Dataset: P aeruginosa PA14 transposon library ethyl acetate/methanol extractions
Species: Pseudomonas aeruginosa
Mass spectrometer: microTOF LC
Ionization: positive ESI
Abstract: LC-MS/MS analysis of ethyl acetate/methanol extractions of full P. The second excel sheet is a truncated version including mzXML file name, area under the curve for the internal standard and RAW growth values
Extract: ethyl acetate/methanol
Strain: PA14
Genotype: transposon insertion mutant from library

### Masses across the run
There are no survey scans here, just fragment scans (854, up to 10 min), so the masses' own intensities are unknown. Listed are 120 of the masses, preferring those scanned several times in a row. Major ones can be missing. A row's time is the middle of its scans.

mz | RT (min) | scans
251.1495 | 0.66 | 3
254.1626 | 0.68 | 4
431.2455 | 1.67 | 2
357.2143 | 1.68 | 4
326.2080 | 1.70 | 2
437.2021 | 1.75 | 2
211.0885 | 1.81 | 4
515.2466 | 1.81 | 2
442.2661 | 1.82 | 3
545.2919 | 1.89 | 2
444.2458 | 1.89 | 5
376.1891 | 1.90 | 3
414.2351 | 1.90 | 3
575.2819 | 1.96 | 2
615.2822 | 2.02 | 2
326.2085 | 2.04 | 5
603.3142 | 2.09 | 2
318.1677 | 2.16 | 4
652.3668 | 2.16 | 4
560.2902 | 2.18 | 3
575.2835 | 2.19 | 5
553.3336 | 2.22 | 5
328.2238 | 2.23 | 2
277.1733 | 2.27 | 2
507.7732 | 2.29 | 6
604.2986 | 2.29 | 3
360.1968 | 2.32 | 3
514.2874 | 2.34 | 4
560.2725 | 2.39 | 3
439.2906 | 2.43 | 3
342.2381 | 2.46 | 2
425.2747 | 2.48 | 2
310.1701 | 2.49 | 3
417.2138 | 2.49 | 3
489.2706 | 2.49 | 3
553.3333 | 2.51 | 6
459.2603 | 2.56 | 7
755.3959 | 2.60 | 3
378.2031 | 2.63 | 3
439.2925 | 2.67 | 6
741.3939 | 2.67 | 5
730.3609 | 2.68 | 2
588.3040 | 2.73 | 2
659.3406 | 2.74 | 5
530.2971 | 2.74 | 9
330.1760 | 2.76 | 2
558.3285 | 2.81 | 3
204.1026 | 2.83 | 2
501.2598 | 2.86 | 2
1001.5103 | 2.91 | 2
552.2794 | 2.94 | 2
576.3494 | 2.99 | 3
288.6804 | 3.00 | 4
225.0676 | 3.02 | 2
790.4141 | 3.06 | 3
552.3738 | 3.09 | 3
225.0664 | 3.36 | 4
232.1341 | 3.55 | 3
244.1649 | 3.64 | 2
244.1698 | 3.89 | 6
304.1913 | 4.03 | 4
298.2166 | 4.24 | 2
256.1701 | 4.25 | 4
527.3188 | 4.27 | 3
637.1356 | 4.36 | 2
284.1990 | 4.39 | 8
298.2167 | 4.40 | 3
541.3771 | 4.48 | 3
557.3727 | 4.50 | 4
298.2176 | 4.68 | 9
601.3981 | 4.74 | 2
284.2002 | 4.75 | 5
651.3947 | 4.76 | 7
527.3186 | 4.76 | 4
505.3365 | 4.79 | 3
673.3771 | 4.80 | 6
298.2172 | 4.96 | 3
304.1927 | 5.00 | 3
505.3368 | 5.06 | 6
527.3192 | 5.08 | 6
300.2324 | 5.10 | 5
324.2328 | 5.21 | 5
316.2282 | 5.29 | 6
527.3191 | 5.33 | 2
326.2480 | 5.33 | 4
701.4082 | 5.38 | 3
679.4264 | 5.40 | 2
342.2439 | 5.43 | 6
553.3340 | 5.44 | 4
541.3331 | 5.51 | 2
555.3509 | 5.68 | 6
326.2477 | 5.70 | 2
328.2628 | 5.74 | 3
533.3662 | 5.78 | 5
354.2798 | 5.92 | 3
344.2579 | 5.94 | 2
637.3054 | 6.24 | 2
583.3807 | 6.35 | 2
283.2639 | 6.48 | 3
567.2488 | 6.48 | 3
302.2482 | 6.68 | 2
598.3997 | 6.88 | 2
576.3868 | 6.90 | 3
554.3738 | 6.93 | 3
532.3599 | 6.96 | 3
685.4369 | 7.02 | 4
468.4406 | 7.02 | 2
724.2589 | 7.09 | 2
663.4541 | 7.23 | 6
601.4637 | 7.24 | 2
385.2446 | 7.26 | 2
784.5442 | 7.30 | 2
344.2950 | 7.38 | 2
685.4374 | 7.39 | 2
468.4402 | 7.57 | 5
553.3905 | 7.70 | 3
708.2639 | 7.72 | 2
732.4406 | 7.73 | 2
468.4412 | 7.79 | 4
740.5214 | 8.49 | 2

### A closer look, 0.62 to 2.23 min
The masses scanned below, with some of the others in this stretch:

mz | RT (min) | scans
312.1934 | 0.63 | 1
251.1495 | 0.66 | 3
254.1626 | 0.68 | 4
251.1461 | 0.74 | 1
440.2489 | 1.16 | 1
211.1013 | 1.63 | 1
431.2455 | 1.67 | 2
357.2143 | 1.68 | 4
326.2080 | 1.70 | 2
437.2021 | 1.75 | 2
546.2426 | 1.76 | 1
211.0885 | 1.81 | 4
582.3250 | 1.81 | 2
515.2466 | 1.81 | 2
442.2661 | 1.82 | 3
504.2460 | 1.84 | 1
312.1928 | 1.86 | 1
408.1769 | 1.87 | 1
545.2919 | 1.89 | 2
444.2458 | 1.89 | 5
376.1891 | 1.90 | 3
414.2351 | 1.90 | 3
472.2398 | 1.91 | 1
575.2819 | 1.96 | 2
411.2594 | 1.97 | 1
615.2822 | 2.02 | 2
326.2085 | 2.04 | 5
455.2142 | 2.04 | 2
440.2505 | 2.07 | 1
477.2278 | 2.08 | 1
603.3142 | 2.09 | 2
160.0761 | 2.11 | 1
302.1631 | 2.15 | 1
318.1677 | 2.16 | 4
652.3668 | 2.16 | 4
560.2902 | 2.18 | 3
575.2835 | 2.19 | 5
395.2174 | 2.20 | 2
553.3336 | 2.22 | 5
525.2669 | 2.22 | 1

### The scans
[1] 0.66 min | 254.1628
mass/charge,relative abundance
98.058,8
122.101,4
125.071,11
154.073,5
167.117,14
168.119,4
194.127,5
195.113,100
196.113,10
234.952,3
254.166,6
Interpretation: Best ion formula, uncertain: C11H20N5O2+. A better scan would help confirm this.
Structure candidates for C11H19N5O2 [M+H]+, most likely first:
- Verpacamide A, NC(N)=NCCCC1NC(=O)C2CCCN2C1=O 30%
- none of these 70%

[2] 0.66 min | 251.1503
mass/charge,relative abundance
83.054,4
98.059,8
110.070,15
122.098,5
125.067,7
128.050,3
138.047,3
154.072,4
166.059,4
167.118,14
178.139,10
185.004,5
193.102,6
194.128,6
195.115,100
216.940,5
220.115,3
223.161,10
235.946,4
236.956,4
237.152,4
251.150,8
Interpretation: Ion C12H19N4O2+, likely [M+H]+ of C12H18N4O2; structure open. A better scan would help confirm this.
Structure candidates for C12H18N4O2 [M+H]+, most likely first:
- Cyclo(histidyl-leucyl), CC(C)CC1NC(=O)C(Cc2cnc[nH]2)NC1=O 30%
- none of these 70%

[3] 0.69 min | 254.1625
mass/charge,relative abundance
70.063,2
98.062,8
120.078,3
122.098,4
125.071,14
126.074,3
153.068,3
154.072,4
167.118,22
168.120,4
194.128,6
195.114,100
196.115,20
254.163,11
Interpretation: [M+H]+ of C11H19N5O2; a weak lead is Verpacamide A, NC(N)=NCCCC1NC(=O)C2CCCN2C1=O or something close to it. Class: Carboxylic acids and derivatives.

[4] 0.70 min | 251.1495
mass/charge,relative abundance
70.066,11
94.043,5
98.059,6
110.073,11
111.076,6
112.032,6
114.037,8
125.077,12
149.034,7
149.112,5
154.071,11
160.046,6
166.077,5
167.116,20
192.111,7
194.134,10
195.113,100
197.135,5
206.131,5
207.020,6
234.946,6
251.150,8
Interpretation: Ion C12H19N4O2+, likely [M+H]+ of C12H18N4O2; structure open. A better scan would help confirm this.
Structure candidates for C12H18N4O2 [M+H]+, most likely first:
- Cyclo(histidyl-leucyl), CC(C)CC1NC(=O)C(Cc2cnc[nH]2)NC1=O 30%
- none of these 70%

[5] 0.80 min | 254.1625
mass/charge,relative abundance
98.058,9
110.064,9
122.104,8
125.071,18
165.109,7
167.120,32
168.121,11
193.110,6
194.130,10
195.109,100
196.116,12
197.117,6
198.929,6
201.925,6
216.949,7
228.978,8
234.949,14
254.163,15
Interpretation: Best ion formula, uncertain: C11H20N5O2+. A better scan would help confirm this.
Structure candidates for C11H19N5O2 [M+H]+, most likely first:
- Verpacamide A, NC(N)=NCCCC1NC(=O)C2CCCN2C1=O 21%
- none of these 79%

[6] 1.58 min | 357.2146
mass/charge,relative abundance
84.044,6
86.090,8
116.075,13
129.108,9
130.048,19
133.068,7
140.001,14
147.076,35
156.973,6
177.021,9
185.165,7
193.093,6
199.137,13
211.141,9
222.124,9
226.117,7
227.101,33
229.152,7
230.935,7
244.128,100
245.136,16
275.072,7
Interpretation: Peaks explained: 245.136 C12H21O5+, 244.128 C10H18N3O4+, 227.101 C10H15N2O4+, 222.124 C11H16N3O2+, 211.141 C6H19N4O4+, 147.076 C5H11N2O3+. [M+H]+ of C16H28N4O5; a weak lead is Ile-Pro-Gln, CCC(C)C(N)C(=O)N1CCCC1C(=O)NC(CCC(N)=O)C(=O)O or something close to it.
Structure candidates for C16H28N4O5 [M+H]+, most likely first:
- Ile-Pro-Gln, CCC(C)C(N)C(=O)N1CCCC1C(=O)NC(CCC(N)=O)C(=O)O 25%
- Leu-Pro-Gln, CC(C)CC(N)C(=O)N1CCCC1C(=O)NC(CCC(N)=O)C(=O)O 15%
- none of these 60%

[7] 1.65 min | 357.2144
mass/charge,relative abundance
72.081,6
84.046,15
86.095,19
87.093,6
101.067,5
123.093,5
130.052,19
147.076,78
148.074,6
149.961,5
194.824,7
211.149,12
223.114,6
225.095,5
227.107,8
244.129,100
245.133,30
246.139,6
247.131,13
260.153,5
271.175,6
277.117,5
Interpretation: Fragments: 244.129 C10H18N3O4+, 147.076 C5H11N2O3+, 86.095 C5H12N+. [M+H]+ of C16H28N4O5; a weak lead is Ile-Pro-Gln, CCC(C)C(N)C(=O)N1CCCC1C(=O)NC(CCC(N)=O)C(=O)O or something close to it.
Structure candidates for C16H28N4O5 [M+H]+, most likely first:
- Ile-Pro-Gln, CCC(C)C(N)C(=O)N1CCCC1C(=O)NC(CCC(N)=O)C(=O)O 38%
- Leu-Pro-Gln, CC(C)CC(N)C(=O)N1CCCC1C(=O)NC(CCC(N)=O)C(=O)O 20%
- none of these 42%

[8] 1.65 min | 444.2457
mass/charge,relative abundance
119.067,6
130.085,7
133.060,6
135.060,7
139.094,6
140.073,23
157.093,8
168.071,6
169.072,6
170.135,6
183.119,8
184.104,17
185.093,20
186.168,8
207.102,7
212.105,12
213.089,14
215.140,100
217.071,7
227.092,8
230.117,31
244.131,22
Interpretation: Ion C19H34N5O7+, likely [M+H]+ of C19H33N5O7; structure open. A better scan would help confirm this.

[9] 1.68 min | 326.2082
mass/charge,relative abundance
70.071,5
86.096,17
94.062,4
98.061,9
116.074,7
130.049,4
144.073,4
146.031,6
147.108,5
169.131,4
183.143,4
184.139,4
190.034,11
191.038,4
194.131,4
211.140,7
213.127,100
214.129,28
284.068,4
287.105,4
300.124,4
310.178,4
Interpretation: Best ion formula, uncertain: C16H28N3O4+.
Structure candidates for C16H27N3O4 [M+H]+, most likely first:
- Ile-Pro-Pro, CCC(C)C(N)C(=O)N1CCCC1C(=O)N1CCCC1C(=O)O 38%
- Leu-Pro-Pro, CC(C)CC(N)C(=O)N1CCCC1C(=O)N1CCCC1C(=O)O 7%
- none of these 55%

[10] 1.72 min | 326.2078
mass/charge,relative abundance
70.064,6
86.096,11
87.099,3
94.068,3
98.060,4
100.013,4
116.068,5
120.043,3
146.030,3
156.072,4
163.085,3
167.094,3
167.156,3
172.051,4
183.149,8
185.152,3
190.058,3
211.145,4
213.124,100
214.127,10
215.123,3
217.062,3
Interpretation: Peaks explained: 213.124 C10H17N2O3+, 183.149 C10H19N2O+, 172.051 C9H6N3O+, 86.096 C5H12N+, 70.064 C4H8N+. [M+H]+ of C16H27N3O4; a weak lead is Ile-Pro-Pro, CCC(C)C(N)C(=O)N1CCCC1C(=O)N1CCCC1C(=O)O or something close to it. Class: Polypeptides.
Structure candidates for C16H27N3O4 [M+H]+, most likely first:
- Ile-Pro-Pro, CCC(C)C(N)C(=O)N1CCCC1C(=O)N1CCCC1C(=O)O 34%
- Leu-Pro-Pro, CC(C)CC(N)C(=O)N1CCCC1C(=O)N1CCCC1C(=O)O 30%
- none of these 36%

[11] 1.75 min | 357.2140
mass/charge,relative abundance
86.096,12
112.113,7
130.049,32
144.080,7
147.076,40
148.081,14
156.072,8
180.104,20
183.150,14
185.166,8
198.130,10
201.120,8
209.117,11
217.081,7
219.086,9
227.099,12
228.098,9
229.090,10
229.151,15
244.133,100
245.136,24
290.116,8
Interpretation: Ion C16H29N4O5+, likely [M+H]+ of C16H28N4O5; structure open. A better scan would help confirm this.
Structure candidates for C16H28N4O5 [M+H]+, most likely first:
- Ile-Pro-Gln, CCC(C)C(N)C(=O)N1CCCC1C(=O)NC(CCC(N)=O)C(=O)O 11%
- Leu-Pro-Gln, CC(C)CC(N)C(=O)N1CCCC1C(=O)NC(CCC(N)=O)C(=O)O 7%
- none of these 82%

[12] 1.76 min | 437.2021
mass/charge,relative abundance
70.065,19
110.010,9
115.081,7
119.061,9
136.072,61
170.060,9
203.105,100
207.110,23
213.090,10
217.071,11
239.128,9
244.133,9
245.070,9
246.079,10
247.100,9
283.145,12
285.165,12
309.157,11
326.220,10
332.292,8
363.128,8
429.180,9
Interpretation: Ion C20H29N4O7+, likely [M+H]+ of C20H28N4O7; structure open. A better scan would help confirm this.
Structure candidates for C20H28N4O7 [M+H]+, most likely first:
- CC(NC(=O)C(N)Cc1ccc(O)cc1)C(=O)N1CCCC1C(=O)NC(CO)C(=O)O (in silico) 8%
- CC(N)C(=O)NC(Cc1ccc(O)cc1)C(=O)N1CCCC1C(=O)NC(CO)C(=O)O (in silico) 5%
- none of these 87%

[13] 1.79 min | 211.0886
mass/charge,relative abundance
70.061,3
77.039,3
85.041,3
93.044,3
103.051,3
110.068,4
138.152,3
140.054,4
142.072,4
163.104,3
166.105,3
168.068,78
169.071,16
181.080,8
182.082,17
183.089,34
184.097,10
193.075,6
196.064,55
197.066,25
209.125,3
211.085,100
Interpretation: Likely Pyocyanin, C[n+]1c2ccccc2nc2c([O-])cccc21 (C13H10N2O, [M+H]+).
Structure candidates for C13H10N2O [M+H]+, most likely first:
- Pyocyanin, C[n+]1c2ccccc2nc2c([O-])cccc21 88%
- none of these 12%

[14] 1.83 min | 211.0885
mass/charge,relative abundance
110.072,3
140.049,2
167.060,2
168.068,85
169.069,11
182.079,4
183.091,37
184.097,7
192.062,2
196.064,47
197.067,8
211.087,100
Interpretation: Likely Pyocyanin, C[n+]1c2ccccc2nc2c([O-])cccc21 (C13H10N2O, [M+H]+).
Structure candidates for C13H10N2O [M+H]+, most likely first:
- Pyocyanin, C[n+]1c2ccccc2nc2c([O-])cccc21 89%
- none of these 11%

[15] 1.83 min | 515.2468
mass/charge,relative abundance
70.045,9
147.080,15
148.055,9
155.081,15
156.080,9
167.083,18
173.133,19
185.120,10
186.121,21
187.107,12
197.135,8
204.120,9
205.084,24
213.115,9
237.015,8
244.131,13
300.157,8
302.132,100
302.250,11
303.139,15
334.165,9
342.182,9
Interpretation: Ion C21H35N6O9+, likely [M+H]+ of C21H34N6O9; structure open. Class: Carboxylic acids and derivatives. A better scan would help confirm this.
Structure candidates for C21H34N6O9 [M+H]+, most likely first:
- CC(C)C(NC(=O)C(N)CC(N)=O)C(=O)N1CCCC1C(=O)NCC(=O)NC(CCC(=O)O)C(=O)O (in silico) 19%
- none of these 81%

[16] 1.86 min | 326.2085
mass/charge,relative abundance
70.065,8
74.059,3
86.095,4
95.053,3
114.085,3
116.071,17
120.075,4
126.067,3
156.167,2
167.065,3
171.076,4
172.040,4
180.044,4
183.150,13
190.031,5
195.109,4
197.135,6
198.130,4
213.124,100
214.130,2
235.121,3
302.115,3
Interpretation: [M+H]+ of C16H27N3O4; a weak lead is Ile-Pro-Pro, CCC(C)C(N)C(=O)N1CCCC1C(=O)N1CCCC1C(=O)O or something close to it.
Structure candidates for C16H27N3O4 [M+H]+, most likely first:
- Ile-Pro-Pro, CCC(C)C(N)C(=O)N1CCCC1C(=O)N1CCCC1C(=O)O 34%
- Leu-Pro-Pro, CC(C)CC(N)C(=O)N1CCCC1C(=O)N1CCCC1C(=O)O 30%
- none of these 36%

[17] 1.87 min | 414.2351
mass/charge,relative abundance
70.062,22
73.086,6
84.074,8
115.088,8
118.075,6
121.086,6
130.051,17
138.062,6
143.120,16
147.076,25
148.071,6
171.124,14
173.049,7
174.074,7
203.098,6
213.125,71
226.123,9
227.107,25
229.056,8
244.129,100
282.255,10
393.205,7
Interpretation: Ion C18H32N5O6+, likely [M+H]+ of C18H31N5O6; structure open. Class: Polypeptides. A better scan would help confirm this.

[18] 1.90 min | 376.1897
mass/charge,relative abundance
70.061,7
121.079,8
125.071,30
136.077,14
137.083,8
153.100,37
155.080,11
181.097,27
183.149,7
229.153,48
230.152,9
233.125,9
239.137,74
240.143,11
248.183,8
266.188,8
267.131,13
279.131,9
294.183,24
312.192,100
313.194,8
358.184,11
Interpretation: Best ion formula, uncertain: C16H30N3O5S+.

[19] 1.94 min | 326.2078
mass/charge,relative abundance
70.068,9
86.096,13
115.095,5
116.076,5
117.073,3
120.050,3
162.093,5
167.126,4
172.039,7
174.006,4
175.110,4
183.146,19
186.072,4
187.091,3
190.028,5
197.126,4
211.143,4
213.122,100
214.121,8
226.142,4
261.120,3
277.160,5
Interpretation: Ion C16H28N3O4+, likely [M+H]+ of C16H27N3O4; structure open.
Structure candidates for C16H27N3O4 [M+H]+, most likely first:
- Ile-Pro-Pro, CCC(C)C(N)C(=O)N1CCCC1C(=O)N1CCCC1C(=O)O 38%
- Leu-Pro-Pro, CC(C)CC(N)C(=O)N1CCCC1C(=O)N1CCCC1C(=O)O 33%
- none of these 29%

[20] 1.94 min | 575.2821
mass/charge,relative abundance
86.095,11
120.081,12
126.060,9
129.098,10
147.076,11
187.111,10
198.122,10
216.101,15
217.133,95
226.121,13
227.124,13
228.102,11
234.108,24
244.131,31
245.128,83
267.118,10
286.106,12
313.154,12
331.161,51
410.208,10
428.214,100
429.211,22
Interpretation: [M+H]+ of C27H38N6O8; probably NC(=O)CCC(NC(=O)C1CCCN1C(=O)C1CCCN1C(=O)C(N)Cc1ccccc1)C(=O)NC(CO)C(=O)O or a near isomer. Class: Polypeptides.

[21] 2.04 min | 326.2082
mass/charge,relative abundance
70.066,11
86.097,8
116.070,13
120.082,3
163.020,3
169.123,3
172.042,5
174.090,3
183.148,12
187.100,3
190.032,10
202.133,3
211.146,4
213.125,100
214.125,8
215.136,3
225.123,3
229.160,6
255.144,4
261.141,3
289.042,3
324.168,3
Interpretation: Assigned product ions: 183.148 C10H19N2O+, 116.070 C5H10NO2+. [M+H]+ of C16H27N3O4; a weak lead is Ile-Pro-Pro, CCC(C)C(N)C(=O)N1CCCC1C(=O)N1CCCC1C(=O)O or something close to it.
Structure candidates for C16H27N3O4 [M+H]+, most likely first:
- Ile-Pro-Pro, CCC(C)C(N)C(=O)N1CCCC1C(=O)N1CCCC1C(=O)O 34%
- Leu-Pro-Pro, CC(C)CC(N)C(=O)N1CCCC1C(=O)N1CCCC1C(=O)O 30%
- none of these 36%

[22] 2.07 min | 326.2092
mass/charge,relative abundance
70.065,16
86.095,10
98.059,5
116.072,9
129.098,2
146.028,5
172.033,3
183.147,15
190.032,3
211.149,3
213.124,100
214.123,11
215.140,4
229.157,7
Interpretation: [M+H]+ of C16H27N3O4; a weak lead is Ile-Pro-Pro, CCC(C)C(N)C(=O)N1CCCC1C(=O)N1CCCC1C(=O)O or something close to it.
Structure candidates for C16H27N3O4 [M+H]+, most likely first:
- Ile-Pro-Pro, CCC(C)C(N)C(=O)N1CCCC1C(=O)N1CCCC1C(=O)O 34%
- Leu-Pro-Pro, CC(C)CC(N)C(=O)N1CCCC1C(=O)N1CCCC1C(=O)O 30%
- none of these 36%

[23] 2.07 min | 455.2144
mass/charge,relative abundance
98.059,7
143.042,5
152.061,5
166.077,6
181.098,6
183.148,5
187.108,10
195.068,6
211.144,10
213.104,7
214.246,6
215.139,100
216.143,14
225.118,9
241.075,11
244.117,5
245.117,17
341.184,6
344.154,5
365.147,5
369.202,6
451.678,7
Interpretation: Ion C20H31N4O8+, likely [M+H]+ of C20H30N4O8; structure open. A better scan would help confirm this.
Structure candidates for C20H30N4O8 [M+H]+, most likely first:
- CC(C)C(NC(=O)C1CCCN1C(=O)C(CCC(=O)O)NC(=O)C1CCC(=O)N1)C(=O)O (in silico) 13%
- none of these 87%

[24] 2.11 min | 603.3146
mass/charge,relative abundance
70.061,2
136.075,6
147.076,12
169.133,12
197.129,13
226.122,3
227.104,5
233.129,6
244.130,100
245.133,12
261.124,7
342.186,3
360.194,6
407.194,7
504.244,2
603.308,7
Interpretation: Peaks explained: 244.130 C10H18N3O4+, 197.129 C10H17N2O2+, 169.133 C9H17N2O+, 147.076 C5H11N2O3+. [M+H]+ of C29H42N6O8; probably CC(C)C(N)C(=O)N1CCCC1C(=O)NC(Cc1ccc(O)cc1)C(=O)N1CCCC1C(=O)NC(CCC(N)=O)C(=O)O or a near isomer.

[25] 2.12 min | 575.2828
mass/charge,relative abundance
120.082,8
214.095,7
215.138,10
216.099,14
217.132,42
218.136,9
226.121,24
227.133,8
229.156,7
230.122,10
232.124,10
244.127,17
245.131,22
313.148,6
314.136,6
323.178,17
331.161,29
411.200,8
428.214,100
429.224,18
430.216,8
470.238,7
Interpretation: Neutral losses: C6H10O4 to 429.224. [M+H]+ of C27H38N6O8; a weak lead is NC(=O)CCC(NC(=O)C1CCCN1C(=O)C1CCCN1C(=O)C(N)Cc1ccccc1)C(=O)NC(CO)C(=O)O or something close to it. A better scan would help confirm this.

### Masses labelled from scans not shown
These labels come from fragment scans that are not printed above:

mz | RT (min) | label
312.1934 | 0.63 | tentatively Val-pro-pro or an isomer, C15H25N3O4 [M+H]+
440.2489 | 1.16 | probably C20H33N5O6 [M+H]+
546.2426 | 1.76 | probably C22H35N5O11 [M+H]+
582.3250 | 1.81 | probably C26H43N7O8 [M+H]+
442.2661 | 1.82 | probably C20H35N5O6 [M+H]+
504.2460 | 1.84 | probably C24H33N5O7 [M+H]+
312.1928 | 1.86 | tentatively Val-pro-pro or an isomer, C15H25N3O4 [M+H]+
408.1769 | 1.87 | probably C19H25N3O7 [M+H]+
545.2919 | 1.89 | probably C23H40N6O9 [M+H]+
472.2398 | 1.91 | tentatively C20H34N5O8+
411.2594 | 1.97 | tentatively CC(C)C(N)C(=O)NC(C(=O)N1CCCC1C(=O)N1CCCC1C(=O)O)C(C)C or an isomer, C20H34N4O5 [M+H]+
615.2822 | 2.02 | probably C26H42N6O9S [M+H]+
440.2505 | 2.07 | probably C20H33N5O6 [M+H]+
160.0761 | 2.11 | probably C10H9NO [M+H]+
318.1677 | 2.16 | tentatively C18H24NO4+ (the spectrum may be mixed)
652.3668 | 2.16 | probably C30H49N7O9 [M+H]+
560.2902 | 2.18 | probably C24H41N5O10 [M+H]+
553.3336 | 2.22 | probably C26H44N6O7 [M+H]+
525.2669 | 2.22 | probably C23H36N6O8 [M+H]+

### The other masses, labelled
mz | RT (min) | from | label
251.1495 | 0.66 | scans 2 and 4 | probably C12H18N4O2 [M+H]+
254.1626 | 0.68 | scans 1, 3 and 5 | tentatively Verpacamide A or an isomer, C11H19N5O2 [M+H]+
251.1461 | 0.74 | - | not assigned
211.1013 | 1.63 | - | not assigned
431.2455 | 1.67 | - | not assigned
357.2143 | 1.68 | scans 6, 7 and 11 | tentatively Ile-Pro-Gln or an isomer, C16H28N4O5 [M+H]+
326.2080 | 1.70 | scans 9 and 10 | tentatively Ile-Pro-Pro or an isomer, C16H27N3O4 [M+H]+
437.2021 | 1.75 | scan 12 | probably C20H28N4O7 [M+H]+
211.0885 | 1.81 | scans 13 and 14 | likely Pyocyanin, C13H10N2O [M+H]+
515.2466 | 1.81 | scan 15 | probably C21H34N6O9 [M+H]+
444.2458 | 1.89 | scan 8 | probably C19H33N5O7 [M+H]+
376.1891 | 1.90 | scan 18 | tentatively C16H30N3O5S+
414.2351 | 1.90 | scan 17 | probably C18H31N5O6 [M+H]+
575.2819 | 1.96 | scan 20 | likely NC(=O)CCC(NC(=O)C1CCCN1C(=O)C1CCCN1C(=O)C(N)Cc1ccccc1)C(=O)NC(CO)C(=O)O or an isomer, C27H38N6O8 [M+H]+
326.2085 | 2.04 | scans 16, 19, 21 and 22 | tentatively Ile-Pro-Pro or an isomer, C16H27N3O4 [M+H]+
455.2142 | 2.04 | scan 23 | probably C20H30N4O8 [M+H]+
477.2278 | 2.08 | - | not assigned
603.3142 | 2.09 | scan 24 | likely CC(C)C(N)C(=O)N1CCCC1C(=O)NC(Cc1ccc(O)cc1)C(=O)N1CCCC1C(=O)NC(CCC(N)=O)C(=O)O or an isomer, C29H42N6O8 [M+H]+
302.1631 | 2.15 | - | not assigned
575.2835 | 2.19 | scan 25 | tentatively NC(=O)CCC(NC(=O)C1CCCN1C(=O)C1CCCN1C(=O)C(N)Cc1ccccc1)C(=O)NC(CO)C(=O)O or an isomer, C27H38N6O8 [M+H]+
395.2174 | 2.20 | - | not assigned